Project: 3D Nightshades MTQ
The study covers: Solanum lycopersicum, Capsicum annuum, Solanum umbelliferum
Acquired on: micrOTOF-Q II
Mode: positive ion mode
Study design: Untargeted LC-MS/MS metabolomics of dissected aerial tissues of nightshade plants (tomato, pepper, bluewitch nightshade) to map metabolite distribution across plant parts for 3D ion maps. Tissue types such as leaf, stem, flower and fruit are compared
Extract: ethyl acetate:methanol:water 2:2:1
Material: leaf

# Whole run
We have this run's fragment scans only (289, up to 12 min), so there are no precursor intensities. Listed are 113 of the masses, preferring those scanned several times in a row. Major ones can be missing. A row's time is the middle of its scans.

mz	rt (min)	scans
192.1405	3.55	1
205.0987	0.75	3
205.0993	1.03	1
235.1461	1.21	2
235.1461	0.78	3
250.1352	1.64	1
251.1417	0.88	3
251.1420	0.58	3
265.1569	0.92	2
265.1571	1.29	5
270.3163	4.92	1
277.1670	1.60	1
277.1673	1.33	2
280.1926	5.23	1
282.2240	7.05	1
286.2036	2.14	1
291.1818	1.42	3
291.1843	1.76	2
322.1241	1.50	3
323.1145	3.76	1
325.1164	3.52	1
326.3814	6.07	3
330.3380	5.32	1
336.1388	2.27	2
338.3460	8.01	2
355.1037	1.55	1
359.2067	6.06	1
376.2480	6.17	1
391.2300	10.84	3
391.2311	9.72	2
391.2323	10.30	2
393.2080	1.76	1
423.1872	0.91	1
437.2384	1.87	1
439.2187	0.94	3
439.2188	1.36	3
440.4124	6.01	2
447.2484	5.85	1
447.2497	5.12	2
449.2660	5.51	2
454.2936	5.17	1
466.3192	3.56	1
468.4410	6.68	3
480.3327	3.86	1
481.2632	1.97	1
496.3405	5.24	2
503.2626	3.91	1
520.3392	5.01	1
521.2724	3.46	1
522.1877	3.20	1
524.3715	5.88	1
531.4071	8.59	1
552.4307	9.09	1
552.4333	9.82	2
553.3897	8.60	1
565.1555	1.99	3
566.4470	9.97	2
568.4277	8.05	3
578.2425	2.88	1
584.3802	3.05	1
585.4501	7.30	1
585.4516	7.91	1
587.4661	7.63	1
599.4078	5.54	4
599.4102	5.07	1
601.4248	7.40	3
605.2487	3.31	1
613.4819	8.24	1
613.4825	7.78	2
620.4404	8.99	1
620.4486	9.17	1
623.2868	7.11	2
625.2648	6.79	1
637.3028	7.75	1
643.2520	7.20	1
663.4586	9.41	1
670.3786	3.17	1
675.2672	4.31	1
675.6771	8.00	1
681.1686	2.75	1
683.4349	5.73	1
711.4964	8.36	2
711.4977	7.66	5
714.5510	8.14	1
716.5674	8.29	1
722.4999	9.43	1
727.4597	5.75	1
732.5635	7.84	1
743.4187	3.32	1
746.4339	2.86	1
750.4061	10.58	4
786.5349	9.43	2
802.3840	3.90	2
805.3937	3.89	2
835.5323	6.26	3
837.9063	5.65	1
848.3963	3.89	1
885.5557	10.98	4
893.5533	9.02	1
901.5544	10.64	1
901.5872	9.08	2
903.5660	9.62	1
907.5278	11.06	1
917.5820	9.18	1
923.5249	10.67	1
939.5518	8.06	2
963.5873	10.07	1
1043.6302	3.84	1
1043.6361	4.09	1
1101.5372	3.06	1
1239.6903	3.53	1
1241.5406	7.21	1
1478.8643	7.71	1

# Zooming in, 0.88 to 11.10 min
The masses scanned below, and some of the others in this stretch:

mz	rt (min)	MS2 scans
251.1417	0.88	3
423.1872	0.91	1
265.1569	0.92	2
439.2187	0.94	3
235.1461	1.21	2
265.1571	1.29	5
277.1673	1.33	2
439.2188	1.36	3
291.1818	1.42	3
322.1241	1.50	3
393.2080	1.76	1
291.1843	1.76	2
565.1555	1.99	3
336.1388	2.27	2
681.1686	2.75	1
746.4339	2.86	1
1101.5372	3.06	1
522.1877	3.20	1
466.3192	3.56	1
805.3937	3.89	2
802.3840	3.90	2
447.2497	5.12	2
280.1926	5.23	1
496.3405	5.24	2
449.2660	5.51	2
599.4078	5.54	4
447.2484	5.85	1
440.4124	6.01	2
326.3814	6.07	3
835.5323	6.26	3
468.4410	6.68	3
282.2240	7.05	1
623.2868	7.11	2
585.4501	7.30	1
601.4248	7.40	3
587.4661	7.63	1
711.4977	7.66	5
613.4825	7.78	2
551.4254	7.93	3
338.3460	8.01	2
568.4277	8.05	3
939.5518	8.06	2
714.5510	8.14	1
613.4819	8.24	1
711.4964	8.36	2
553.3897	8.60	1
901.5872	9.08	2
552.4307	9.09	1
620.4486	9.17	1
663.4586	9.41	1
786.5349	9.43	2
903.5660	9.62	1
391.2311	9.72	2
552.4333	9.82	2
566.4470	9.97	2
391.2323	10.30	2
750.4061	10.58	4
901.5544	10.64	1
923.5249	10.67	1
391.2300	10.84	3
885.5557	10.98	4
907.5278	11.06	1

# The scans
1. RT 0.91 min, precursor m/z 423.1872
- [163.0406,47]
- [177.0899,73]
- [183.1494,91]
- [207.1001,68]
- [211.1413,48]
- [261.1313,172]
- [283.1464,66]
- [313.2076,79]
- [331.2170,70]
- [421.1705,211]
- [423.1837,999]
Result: Composition C16H32NaO11+; not identified further. A better scan would help confirm this.

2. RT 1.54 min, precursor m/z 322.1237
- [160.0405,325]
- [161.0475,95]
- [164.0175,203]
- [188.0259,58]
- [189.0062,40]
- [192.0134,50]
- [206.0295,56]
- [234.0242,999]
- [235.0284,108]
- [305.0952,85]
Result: Likely calcium adduct ion: CaC16H26O2S+. Confidence 0.51.

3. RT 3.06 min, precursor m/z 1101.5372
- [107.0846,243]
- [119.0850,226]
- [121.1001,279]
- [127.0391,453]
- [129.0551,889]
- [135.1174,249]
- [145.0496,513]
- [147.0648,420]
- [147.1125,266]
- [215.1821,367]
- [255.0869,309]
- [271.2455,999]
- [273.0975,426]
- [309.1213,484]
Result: Composition C50H85O26+; not identified further. Confidence 0.99. Likely class: Prenol lipids.
Fragment ions: 107.0846 C8H11+ | 119.0850 C9H11+ | 121.1001 C9H13+ | 127.0391 C6H7O3+ | 129.0551 C6H9O3+ | 135.1174 C10H15+ | 145.0496 C6H9O4+ | 147.0648 C6H11O4+ | 215.1821 C16H23+ | 255.0869 C12H15O6+ | 273.0975 C12H17O7+ | 309.1213 C12H21O9+

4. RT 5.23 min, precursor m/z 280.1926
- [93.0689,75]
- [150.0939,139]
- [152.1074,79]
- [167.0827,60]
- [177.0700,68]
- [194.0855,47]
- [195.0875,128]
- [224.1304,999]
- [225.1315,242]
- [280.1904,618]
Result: Best ion formula, uncertain: C16H26NO3+. Confidence 0.70.
Possible structures for C16H25NO3 [M+H]+ (probability): Axomadol, COc1cccc(C2(O)CC(O)CCC2CN(C)C)c1: 14% | none of these: 86%
Fragment ions: 93.0689 C7H9+ | 152.1074 C9H14NO+ | 224.1304 C12H18NO3+ | 280.1904 C16H26NO3+ precursor

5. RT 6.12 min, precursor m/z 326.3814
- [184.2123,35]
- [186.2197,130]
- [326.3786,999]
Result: Tentatively Didecyl-dimethylammonium, CCCCCCCCCC[N+](C)(C)CCCCCCCCCC or a related isomer (C22H48N, [M]+). A better scan would help confirm this. Confidence 0.57.
Fragment ions: 186.2197 C12H28N+ | 326.3786 C22H48N+ precursor

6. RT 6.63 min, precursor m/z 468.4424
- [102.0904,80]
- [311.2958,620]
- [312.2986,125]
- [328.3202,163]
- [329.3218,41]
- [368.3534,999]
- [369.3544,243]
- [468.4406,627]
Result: Tentatively CCCCCCCCCCCCCCCCCC(=O)OCCN1C(C)(C)CC(O)CC1(C)C or a related isomer (C29H57NO3, [M+H]+). Confidence 0.63. Likely class: Fatty Acyls.
Fragment ions: 102.0904 C5H12NO+ | 311.2958 C20H39O2+ | 328.3202 C20H42NO2+ | 368.3534 C23H46NO2+ | 468.4406 C29H58NO3+ precursor

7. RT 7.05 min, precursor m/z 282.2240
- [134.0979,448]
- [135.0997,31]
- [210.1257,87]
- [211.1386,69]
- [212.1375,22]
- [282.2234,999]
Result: [M+H]+ of C20H27N; best candidate, uncertain: N-phenyl-4-(2,4,4-trimethylpentan-2-yl)aniline, CC(C)(C)CC(C)(C)c1ccc(Nc2ccccc2)cc1. Confidence 0.57. Likely class: Benzene and substituted derivatives.
Possible structures for C20H27N [M+H]+ (probability): N-phenyl-4-(2,4,4-trimethylpentan-2-yl)aniline, CC(C)(C)CC(C)(C)c1ccc(Nc2ccccc2)cc1: 57% | DBDPA, CC(C)(C)c1ccc(Nc2ccc(C(C)(C)C)cc2)cc1: 10% | 4-(2-methylheptan-2-yl)-N-phenylaniline, CCCCCC(C)(C)c1ccc(Nc2ccccc2)cc1: 6% | none of these: 27%
Fragment ions: 134.0979 C9H12N+ | 210.1257 C15H16N+ | 282.2234 C20H28N+ precursor

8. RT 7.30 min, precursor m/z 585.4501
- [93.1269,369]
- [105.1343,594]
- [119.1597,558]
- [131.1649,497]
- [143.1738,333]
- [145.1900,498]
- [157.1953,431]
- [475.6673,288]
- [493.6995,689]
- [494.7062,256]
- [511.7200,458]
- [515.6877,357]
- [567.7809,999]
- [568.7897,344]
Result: Composition C37H61O5+; not identified further. A better scan would help confirm this. Much of the strong signal is not assigned to this ion.

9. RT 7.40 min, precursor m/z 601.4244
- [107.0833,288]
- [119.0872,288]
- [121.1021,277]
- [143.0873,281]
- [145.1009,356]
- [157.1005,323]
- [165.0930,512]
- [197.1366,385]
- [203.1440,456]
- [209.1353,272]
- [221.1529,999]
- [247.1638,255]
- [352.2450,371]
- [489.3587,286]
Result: Best ion formula, uncertain: C40H57O4+. Confidence 0.70.
Fragment ions: 119.0872 C9H11+ | 121.1021 C9H13+ | 143.0873 C11H11+ | 145.1009 C11H13+ | 157.1005 C12H13+ | 165.0930 C10H13O2+ | 203.1440 C14H19O+ | 221.1529 C14H21O2+

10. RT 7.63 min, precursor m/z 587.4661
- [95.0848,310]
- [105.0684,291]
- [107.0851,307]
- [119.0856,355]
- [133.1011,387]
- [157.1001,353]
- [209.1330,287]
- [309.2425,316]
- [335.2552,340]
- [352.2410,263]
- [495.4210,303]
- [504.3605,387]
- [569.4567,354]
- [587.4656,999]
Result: Best ion formula, uncertain: C37H63O5+. Confidence 0.80.
Fragment ions: 95.0848 C7H11+ | 105.0684 C8H9+ | 107.0851 C8H11+ | 119.0856 C9H11+ | 133.1011 C10H13+ | 157.1001 C12H13+ | 209.1330 C16H17+ | 309.2425 C19H33O3+ | 335.2552 C21H35O3+ | 495.4210 C34H55O2+ | 569.4567 C37H61O4+ | 587.4656 C37H63O5+ precursor

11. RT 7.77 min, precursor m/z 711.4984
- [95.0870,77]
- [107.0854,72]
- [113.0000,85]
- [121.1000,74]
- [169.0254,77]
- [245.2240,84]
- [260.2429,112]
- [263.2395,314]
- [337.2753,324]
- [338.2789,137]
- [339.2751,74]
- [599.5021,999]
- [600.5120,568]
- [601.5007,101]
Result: Tentatively CCCCCC=CCC=CCCCCCCCC(=O)OCC(COP(=O)(O)OC)OC(=O)CCCCCCCC=CCC=CCCCCC or a related isomer (C40H71O8P, [M+H]+). Confidence 0.53. Likely class: Glycerophospholipids.
Fragment ions: 95.0870 C7H11+ | 107.0854 C8H11+ | 113.0000 CH6O4P+ | 121.1000 C9H13+ | 169.0254 C4H10O5P+ | 245.2240 C18H29+ | 263.2395 C18H31O+ | 337.2753 C21H37O3+

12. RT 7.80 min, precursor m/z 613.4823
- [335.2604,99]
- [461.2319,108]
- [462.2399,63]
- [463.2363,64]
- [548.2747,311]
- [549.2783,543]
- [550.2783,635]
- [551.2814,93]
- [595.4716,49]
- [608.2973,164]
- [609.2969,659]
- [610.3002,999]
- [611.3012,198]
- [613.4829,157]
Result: Best ion formula, uncertain: C39H65O5+. Much of the strong signal is not assigned to this ion.

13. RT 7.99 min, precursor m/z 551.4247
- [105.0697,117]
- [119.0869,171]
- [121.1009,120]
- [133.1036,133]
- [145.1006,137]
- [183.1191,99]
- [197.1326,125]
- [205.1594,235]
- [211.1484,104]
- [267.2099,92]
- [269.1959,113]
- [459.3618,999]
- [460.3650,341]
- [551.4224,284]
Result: Best ion formula, uncertain: C40H55O+. Confidence 0.66.
Fragment ions: 105.0697 C8H9+ | 119.0869 C9H11+ | 121.1009 C9H13+ | 145.1006 C11H13+ | 197.1326 C15H17+ | 205.1594 C14H21O+ | 211.1484 C16H19+ | 267.2099 C20H27+ | 459.3618 C33H47O+ | 551.4224 C40H55O+ precursor

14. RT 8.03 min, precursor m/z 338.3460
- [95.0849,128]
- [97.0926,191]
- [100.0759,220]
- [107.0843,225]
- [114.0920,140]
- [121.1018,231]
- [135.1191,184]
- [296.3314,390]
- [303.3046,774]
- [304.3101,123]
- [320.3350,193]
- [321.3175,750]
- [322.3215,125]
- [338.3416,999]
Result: A weak lead: FA 22:1 amide, C22H43NO, [M+H]+. A better scan would help confirm this. Confidence 0.50.
Fragment ions: 95.0849 C7H11+ | 100.0759 C5H10NO+ | 107.0843 C8H11+ | 114.0920 C6H12NO+ | 121.1018 C9H13+ | 296.3314 C20H42N+ | 303.3046 C22H39+ | 320.3350 C22H42N+ | 321.3175 C22H41O+ | 338.3416 C22H44NO+ precursor

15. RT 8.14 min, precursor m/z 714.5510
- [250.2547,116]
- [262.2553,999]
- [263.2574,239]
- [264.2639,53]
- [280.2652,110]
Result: A weak lead: HexCer 34:2;O3, C40H75NO9, [M+H]+. Confidence 0.51.
Fragment ions: 250.2547 C17H32N+ | 262.2553 C18H32N+ | 280.2652 C18H34NO+

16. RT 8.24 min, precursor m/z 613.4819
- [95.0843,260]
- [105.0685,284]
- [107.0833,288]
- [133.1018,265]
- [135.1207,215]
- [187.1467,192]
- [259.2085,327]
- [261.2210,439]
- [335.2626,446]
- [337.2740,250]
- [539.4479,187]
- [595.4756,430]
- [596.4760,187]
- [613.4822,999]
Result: Best ion formula, uncertain: C39H65O5+. Confidence 0.76.
Fragment ions: 95.0843 C7H11+ | 105.0685 C8H9+ | 133.1018 C10H13+ | 187.1467 C14H19+ | 259.2085 C18H27O+ | 261.2210 C18H29O+ | 337.2740 C21H37O3+ | 539.4479 C36H59O3+ | 595.4756 C39H63O4+ | 613.4822 C39H65O5+ precursor

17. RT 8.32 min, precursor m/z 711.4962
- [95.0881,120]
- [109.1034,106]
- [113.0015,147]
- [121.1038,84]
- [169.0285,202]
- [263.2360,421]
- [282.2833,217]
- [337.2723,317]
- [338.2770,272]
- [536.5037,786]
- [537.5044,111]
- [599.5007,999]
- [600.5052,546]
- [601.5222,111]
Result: Tentatively CCCCCC=CCC=CCCCCCCCC(=O)OCC(COP(=O)(O)OC)OC(=O)CCCCCCCC=CCC=CCCCCC or a related isomer (C40H71O8P, [M+H]+). Confidence 0.50. Likely class: Glycerophospholipids.
Fragment ions: 113.0015 CH6O4P+ | 263.2360 C18H31O+ | 337.2723 C21H37O3+ | 601.5222 C39H69O4+

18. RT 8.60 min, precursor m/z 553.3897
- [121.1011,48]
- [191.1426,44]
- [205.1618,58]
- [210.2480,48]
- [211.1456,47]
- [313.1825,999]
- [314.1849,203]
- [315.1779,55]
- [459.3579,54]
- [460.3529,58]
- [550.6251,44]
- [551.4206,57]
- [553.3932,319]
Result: Best ion formula, uncertain: C30H58NaO5S+. Confidence 0.67.
Possible structures for C30H58O5S [M+Na]+ (probability): Didodecyl 3,3'-sulphinylbispropionate, CCCCCCCCCCCCOC(=O)CC[S+]([O-])CCC(=O)OCCCCCCCCCCCC: 35% | none of these: 65%
Fragment ions: 121.1011 C9H13+ | 205.1618 C11H25OS+ | 459.3579 C28H52NaOS+ | 553.3932 C30H58NaO5S+ precursor

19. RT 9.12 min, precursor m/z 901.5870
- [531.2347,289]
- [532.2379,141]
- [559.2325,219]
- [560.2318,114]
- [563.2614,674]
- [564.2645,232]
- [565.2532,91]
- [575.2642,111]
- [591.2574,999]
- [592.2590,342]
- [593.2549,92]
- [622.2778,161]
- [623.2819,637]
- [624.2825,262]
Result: Best ion formula, uncertain: C56H77N4O6+. A better scan would help confirm this. Confidence 0.73.
Possible structures for C56H76N4O6 [M+H]+ (probability): C=CC1=C(C)C2=NC1=CC1=NC(=CC3=C(C)C4=C(O)C(OC)(C(=O)OC)C(=C5NC(=C2)C(C)C5CCC(=O)OCC=C(C)CCCC(C)CCCC(C)CCCC(C)C)C4=N3)C(CC)=C1C: 12% | none of these: 88%
Fragment ions: 531.2347 C33H31N4O3+ | 559.2325 C34H31N4O4+ | 563.2614 C34H35N4O4+ | 565.2532 C36H37O6+ | 575.2642 C35H35N4O4+ | 591.2574 C35H35N4O5+ | 623.2819 C36H39N4O6+

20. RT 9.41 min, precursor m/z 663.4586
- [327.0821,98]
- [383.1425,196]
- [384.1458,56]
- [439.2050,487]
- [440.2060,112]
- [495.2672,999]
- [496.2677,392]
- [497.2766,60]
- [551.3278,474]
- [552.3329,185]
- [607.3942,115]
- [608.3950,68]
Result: Likely Tris(2,4-di-tert-butylphenyl)phosphate, CC(C)(C)c1ccc(OP(=O)(Oc2ccc(C(C)(C)C)cc2C(C)(C)C)Oc2ccc(C(C)(C)C)cc2C(C)(C)C)c(C(C)(C)C)c1 (C42H63O4P, [M+H]+). Confidence 0.84. Likely class: Organic phosphoric acids and derivatives.
Possible structures for C42H63O4P [M+H]+ (probability): Tris(2,4-di-tert-butylphenyl)phosphate, CC(C)(C)c1ccc(OP(=O)(Oc2ccc(C(C)(C)C)cc2C(C)(C)C)Oc2ccc(C(C)(C)C)cc2C(C)(C)C)c(C(C)(C)C)c1: 84% | none of these: 16%
Fragment ions: 383.1425 C22H24O4P+ | 439.2050 C26H32O4P+ | 495.2672 C30H40O4P+ | 497.2766 C30H42O4P+ | 551.3278 C34H48O4P+ | 607.3942 C38H56O4P+

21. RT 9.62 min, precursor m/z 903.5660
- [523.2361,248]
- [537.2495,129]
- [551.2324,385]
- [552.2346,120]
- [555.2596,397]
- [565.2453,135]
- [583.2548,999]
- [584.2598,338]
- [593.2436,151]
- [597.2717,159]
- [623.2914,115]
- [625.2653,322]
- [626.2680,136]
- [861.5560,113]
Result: Best ion formula, uncertain: C55H75N4O7+. The call may need more than this one scan. Confidence 0.54.
Fragment ions: 523.2361 C31H31N4O4+ | 537.2495 C32H33N4O4+ | 551.2324 C32H31N4O5+ | 565.2453 C33H33N4O5+ | 583.2548 C33H35N4O6+ | 593.2436 C34H33N4O6+ | 597.2717 C34H37N4O6+ | 623.2914 C36H39N4O6+ | 625.2653 C35H37N4O7+ | 861.5560 C53H73N4O6+

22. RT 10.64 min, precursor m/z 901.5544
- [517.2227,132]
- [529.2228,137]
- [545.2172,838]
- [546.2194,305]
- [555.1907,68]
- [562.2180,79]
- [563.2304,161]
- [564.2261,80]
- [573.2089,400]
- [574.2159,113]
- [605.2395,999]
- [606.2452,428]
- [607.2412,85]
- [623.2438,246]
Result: C55H73N4O7+; most likely C55H72N4O7 as [M+H]+. No structure assigned. Confidence 0.77. Likely class: Tetrapyrroles and derivatives.
Fragment ions: 545.2172 C33H29N4O4+ | 555.1907 C30H27N4O7+ | 562.2180 C35H32NO6+ | 563.2304 C33H31N4O5+ | 574.2159 C36H32NO6+ | 605.2395 C35H33N4O6+ | 623.2438 C35H35N4O7+

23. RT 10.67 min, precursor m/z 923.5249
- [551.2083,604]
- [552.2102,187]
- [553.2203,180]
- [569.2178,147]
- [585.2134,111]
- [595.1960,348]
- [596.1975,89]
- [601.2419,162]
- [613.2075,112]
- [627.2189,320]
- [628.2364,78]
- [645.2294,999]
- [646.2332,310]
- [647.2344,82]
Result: Best ion formula, uncertain: C55H72N4NaO7+. Another ion of the same compound would help confirm this. Confidence 0.62.
Fragment ions: 595.1960 C34H28N4NaO5+ | 613.2075 C34H30N4NaO6+ | 627.2189 C35H32N4NaO6+

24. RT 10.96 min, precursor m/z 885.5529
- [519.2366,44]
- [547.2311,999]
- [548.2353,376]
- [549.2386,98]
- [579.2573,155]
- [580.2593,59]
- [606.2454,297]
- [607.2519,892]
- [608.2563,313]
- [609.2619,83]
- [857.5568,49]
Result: C55H73N4O6+; most likely C55H72N4O6 as [M+H]+. No structure assigned. Confidence 0.90. Likely class: Tetrapyrroles and derivatives.
Fragment ions: 519.2366 C32H31N4O3+ | 547.2311 C33H31N4O4+ | 579.2573 C34H35N4O5+ | 607.2519 C35H35N4O6+ | 857.5568 C54H73N4O5+

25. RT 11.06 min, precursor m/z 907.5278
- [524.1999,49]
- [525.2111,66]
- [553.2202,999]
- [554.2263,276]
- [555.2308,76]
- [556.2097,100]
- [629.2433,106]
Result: C55H72N4NaO6+; most likely C55H72N4O6 as [M+Na]+. No structure assigned. Confidence 0.77. Likely class: Tetrapyrroles and derivatives. Another ion of the same compound would help confirm this.

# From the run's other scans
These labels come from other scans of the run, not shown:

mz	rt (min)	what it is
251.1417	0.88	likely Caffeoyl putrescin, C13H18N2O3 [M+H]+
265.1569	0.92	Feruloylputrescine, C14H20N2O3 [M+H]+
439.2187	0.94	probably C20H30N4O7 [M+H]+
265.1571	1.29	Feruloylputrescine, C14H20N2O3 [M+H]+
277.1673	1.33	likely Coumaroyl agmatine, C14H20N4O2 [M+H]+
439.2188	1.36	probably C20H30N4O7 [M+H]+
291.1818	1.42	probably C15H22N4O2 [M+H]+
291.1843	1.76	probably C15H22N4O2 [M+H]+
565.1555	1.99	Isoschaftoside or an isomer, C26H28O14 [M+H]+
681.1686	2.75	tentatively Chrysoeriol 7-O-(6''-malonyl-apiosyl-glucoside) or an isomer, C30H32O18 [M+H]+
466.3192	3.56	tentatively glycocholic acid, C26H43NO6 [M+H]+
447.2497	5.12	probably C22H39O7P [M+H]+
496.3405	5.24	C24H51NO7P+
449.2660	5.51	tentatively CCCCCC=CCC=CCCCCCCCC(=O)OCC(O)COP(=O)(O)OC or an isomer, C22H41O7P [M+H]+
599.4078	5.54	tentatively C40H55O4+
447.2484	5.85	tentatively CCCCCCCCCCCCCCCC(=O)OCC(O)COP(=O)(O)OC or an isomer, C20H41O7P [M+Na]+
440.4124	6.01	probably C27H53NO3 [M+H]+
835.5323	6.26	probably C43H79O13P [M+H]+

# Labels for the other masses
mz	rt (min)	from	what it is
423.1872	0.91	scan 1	probably C16H32NaO11+
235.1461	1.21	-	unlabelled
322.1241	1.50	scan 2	probably a calcium adduct ion
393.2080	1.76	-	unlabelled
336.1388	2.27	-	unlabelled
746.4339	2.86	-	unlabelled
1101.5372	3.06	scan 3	C50H85O26+
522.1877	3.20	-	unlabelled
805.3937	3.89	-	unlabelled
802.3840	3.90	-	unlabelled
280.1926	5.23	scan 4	tentatively C16H26NO3+
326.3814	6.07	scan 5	tentatively Didecyl-dimethylammonium or an isomer, C22H48N [M]+, usually a lab contaminant
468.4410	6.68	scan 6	tentatively CCCCCCCCCCCCCCCCCC(=O)OCCN1C(C)(C)CC(O)CC1(C)C or an isomer, C29H57NO3 [M+H]+, usually a lab contaminant
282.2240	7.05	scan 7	tentatively N-phenyl-4-(2,4,4-trimethylpentan-2-yl)aniline, C20H27N [M+H]+, usually a lab contaminant
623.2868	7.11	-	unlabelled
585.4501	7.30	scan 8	probably C37H61O5+ (the spectrum may be mixed)
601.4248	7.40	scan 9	tentatively C40H57O4+
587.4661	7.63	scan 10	tentatively C37H63O5+
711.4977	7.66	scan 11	tentatively CCCCCC=CCC=CCCCCCCCC(=O)OCC(COP(=O)(O)OC)OC(=O)CCCCCCCC=CCC=CCCCCC or an isomer, C40H71O8P [M+H]+
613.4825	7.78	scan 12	tentatively C39H65O5+ (the spectrum may be mixed)
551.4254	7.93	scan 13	tentatively C40H55O+
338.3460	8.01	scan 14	tentatively FA 22:1 amide, C22H43NO [M+H]+, usually a lab contaminant
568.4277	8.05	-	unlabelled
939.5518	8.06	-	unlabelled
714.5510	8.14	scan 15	tentatively HexCer 34:2;O3, C40H75NO9 [M+H]+
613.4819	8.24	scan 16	tentatively C39H65O5+
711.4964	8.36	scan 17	tentatively CCCCCC=CCC=CCCCCCCCC(=O)OCC(COP(=O)(O)OC)OC(=O)CCCCCCCC=CCC=CCCCCC or an isomer, C40H71O8P [M+H]+
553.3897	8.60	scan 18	tentatively C30H58NaO5S+
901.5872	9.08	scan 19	tentatively C56H77N4O6+
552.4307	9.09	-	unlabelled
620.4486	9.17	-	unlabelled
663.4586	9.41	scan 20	likely Tris(2,4-di-tert-butylphenyl)phosphate, C42H63O4P [M+H]+, usually a lab contaminant
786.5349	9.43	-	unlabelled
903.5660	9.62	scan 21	tentatively C55H75N4O7+
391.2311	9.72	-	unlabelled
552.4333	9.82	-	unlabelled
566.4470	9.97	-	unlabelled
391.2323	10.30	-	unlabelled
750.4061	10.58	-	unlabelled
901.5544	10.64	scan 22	probably C55H72N4O7 [M+H]+
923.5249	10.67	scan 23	tentatively C55H72N4NaO7+
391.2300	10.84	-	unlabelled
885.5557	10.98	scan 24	probably C55H72N4O6 [M+H]+
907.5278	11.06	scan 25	probably C55H72N4O6 [M+Na]+